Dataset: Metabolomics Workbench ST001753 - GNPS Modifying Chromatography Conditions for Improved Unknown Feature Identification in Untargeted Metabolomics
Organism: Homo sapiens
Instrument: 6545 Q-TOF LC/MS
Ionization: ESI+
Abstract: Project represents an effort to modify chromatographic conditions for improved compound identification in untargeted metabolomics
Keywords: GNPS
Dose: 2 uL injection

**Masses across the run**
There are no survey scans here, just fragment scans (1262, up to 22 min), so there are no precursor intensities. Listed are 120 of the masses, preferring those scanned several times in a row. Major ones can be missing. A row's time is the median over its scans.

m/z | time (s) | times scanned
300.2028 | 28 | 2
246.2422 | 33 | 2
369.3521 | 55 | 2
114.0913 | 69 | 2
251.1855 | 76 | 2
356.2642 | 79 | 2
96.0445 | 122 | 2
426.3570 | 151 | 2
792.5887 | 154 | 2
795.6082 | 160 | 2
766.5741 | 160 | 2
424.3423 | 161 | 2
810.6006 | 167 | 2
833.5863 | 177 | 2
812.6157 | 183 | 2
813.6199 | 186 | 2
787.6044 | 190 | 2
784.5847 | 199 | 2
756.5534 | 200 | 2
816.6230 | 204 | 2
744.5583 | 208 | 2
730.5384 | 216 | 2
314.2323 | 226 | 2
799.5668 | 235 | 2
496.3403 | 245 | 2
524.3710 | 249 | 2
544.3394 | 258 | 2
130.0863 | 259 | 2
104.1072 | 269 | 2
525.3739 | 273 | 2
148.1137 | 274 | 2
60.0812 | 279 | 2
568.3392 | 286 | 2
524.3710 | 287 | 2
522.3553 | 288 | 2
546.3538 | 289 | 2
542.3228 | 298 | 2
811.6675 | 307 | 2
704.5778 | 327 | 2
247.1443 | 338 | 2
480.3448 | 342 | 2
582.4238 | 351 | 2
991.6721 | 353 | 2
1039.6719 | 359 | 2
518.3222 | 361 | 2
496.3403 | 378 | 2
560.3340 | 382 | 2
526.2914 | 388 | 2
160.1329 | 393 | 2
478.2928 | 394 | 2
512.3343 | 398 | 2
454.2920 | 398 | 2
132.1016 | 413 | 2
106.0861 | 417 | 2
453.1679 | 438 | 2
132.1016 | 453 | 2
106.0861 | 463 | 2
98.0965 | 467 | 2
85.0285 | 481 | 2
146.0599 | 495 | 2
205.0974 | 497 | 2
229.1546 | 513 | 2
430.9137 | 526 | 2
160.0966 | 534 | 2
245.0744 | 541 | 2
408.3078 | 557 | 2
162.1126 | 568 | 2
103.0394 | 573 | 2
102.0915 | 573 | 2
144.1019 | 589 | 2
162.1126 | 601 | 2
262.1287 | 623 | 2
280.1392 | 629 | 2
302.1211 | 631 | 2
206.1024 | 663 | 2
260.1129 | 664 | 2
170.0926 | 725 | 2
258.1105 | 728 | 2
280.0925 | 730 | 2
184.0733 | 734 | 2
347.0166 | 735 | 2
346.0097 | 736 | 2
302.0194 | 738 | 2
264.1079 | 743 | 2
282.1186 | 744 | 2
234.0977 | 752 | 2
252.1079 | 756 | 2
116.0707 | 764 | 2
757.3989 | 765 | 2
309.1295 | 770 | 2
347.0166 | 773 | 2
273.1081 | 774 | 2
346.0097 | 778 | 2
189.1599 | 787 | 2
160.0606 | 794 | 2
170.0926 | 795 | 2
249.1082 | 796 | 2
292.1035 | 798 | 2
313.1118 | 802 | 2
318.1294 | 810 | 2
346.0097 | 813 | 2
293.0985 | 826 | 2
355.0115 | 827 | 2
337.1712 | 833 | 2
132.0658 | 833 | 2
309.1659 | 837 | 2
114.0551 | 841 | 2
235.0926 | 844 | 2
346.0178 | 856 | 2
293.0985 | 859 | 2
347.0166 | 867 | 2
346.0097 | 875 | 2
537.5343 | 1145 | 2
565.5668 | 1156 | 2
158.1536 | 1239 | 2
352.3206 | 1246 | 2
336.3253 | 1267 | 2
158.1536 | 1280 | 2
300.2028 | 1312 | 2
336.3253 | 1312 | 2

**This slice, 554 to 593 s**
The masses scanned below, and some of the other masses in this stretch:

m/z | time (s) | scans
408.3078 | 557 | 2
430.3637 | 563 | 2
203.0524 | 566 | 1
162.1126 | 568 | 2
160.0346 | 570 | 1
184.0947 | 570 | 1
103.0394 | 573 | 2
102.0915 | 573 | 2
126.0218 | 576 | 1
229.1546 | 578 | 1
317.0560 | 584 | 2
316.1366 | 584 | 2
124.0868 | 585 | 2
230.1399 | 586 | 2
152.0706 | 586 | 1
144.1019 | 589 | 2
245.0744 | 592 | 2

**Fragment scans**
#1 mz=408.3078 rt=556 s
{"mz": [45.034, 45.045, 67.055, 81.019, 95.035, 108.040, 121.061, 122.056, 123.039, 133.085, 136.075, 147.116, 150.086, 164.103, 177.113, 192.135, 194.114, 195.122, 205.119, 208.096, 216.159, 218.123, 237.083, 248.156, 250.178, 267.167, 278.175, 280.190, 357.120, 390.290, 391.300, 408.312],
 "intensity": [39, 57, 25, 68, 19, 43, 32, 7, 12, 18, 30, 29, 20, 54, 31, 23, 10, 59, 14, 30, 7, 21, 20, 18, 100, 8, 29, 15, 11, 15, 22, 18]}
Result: Fragments with one fitting formula: 95.035 C3H3N4+, 67.055 C5H7+, 45.034 C2H5O+. Formula: undetermined. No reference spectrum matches.

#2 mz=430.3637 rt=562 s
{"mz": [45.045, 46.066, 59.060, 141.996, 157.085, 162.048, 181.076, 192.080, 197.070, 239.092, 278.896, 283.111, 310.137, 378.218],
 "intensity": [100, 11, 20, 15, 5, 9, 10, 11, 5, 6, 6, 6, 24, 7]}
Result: Fragments with one fitting formula: 59.060 C2H7N2+. Ranked ion formulas (unconfirmed): C23H48N3O4+ 0.18. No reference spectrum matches.

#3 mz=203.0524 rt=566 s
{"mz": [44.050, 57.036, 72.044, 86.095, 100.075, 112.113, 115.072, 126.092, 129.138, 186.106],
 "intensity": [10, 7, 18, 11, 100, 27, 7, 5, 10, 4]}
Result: Fragments with one fitting formula: 72.044 C3H6NO+, 44.050 C2H6N+. Formula: undetermined. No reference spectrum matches.

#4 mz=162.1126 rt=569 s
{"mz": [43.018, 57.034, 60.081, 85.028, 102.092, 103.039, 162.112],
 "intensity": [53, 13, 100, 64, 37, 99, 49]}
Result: Composition C7H16NO3+; not identified further. Class: Organonitrogen compounds.

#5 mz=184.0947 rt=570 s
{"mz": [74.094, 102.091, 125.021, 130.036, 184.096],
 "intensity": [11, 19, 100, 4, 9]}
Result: Mass differences fit C3H9N to 125.021. Likely Carnitine, C[N+](C)(C)CC(O)CC(=O)O (C7H15NO3, [M+Na]+).
Structure candidates for C7H16NO3 [M+Na]+, most likely first:
  Carnitine, C[N+](C)(C)CC(O)CC(=O)O 0.72
  something else 0.28

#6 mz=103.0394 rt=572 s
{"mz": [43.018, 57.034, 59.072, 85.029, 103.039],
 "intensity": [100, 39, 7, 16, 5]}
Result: Composition C4H7O3+; not identified further.

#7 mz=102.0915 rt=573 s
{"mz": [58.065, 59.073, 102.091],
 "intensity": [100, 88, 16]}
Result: Composition C5H12NO+; not identified further. Class: Organonitrogen compounds. Possibly formed in the source.

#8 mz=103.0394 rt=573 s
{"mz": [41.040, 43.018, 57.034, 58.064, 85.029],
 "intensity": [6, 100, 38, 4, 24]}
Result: Composition C4H7O3+; not identified further.

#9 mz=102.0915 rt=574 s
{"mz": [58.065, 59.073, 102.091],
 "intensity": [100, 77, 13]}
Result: Composition C5H12NO+; not identified further. Class: Organonitrogen compounds. Possibly formed in the source.

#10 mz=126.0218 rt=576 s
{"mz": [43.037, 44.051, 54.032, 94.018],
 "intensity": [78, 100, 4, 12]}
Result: Best ion formula, uncertain: C2H8NO3S+. Much of the strong signal is not assigned to this ion.

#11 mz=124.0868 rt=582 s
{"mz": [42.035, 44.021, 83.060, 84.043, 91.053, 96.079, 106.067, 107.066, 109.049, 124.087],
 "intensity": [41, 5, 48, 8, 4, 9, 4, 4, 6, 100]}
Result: Composition C6H10N3+; not identified further. This scan alone may not settle the call.

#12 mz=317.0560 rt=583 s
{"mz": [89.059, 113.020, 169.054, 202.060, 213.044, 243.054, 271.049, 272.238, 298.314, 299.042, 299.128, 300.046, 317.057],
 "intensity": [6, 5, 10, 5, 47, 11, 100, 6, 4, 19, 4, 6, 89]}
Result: Mass differences fit C2H2O3 to 243.054. Fragments with one fitting formula: 89.059 C4H9O2+. Ranked ion formulas (unconfirmed): C9H19O8P2+ 0.18. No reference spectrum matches.

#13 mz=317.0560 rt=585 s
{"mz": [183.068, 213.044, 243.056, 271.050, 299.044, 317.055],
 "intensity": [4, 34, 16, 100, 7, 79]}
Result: Mass differences fit CH2O2 to 271.050, C2H2O3 to 243.056. Formula: undetermined. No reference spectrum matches.

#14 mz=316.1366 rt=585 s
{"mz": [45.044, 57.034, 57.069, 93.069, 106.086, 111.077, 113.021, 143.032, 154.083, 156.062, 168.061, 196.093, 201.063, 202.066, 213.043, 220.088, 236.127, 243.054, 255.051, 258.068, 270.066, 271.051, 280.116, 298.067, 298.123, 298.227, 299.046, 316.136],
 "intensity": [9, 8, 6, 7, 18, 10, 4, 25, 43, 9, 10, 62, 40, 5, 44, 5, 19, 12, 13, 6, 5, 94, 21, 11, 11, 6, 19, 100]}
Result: Mass differences fit 2 H2O to 280.116, C6H10O5 to 154.083. Best ion formula, uncertain: C12H23NNaO7+.

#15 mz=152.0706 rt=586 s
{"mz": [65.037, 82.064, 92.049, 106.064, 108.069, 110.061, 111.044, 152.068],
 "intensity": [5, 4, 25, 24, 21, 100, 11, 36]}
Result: Mass differences fit C2H4O2 to 92.049. Best ion formula, uncertain: C8H10NO2+. This spectrum alone may not be enough to confirm it.

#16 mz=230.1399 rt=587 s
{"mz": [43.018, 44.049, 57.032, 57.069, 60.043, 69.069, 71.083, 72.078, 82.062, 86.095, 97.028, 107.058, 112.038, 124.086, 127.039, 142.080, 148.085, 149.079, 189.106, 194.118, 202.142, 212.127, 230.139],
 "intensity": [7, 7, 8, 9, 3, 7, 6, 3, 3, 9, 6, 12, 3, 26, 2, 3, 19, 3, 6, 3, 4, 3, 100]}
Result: Best ion formula, uncertain: C12H16N5+. This spectrum alone may not be enough to confirm it.

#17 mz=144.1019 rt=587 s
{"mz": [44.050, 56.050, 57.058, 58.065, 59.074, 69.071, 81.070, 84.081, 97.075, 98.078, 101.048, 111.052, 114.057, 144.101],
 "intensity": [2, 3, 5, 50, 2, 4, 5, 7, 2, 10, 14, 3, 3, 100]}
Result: Composition C7H14NO2+; not identified further.

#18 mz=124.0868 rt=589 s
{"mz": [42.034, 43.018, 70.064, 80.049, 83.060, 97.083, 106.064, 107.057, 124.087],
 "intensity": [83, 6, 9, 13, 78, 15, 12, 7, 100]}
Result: Assigned ions: 83.060 C4H7N2+, 80.049 C5H6N+, 42.034 C2H4N+. Composition C6H10N3+; not identified further.

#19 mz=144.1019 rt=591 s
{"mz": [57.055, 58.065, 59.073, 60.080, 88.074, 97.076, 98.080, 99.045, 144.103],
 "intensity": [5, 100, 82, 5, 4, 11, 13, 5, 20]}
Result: Composition C7H14NO2+; not identified further.
Structure candidates for C7H14NO2 [M]+, most likely first:
  trimethyl-(2-oxooxolan-3-yl)azanium, C[N+](C)(C)C1CCOC1=O 0.15
  4-(trimethylammonio)but-2-enoate, C[N+](C)(C)CC=CC(=O)O 0.07
  something else 0.78

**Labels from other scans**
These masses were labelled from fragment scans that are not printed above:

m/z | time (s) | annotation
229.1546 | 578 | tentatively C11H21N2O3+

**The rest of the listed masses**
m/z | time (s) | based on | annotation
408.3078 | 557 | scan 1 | unknown
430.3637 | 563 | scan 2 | unknown
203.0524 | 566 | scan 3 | unknown
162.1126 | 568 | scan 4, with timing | probably [M+H]+ of the molecule that gives 184.0947 (likely Carnitine)
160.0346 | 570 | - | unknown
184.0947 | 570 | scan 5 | likely Carnitine, C7H15NO3 [M+Na]+
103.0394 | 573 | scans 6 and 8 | C4H7O3+
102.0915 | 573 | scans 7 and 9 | C5H12NO+
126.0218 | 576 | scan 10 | tentatively C2H8NO3S+ (the spectrum may be mixed)
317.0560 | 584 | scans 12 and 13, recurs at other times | unknown (perhaps background, or a peak's tail)
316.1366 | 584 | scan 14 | tentatively C12H23NNaO7+
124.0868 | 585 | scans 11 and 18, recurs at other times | probably C6H10N3+ (perhaps background, or a peak's tail)
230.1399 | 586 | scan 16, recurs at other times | tentatively C12H16N5+ (perhaps background, or a peak's tail)
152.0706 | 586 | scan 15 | tentatively C8H10NO2+
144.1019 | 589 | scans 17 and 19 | C7H14NO2+
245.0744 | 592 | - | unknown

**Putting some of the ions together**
- At 570 s, 2 masses probably come from one molecule, likely Carnitine (C7H15NO3): 184.0947 [M+Na]+ and 162.1126 [M+H]+.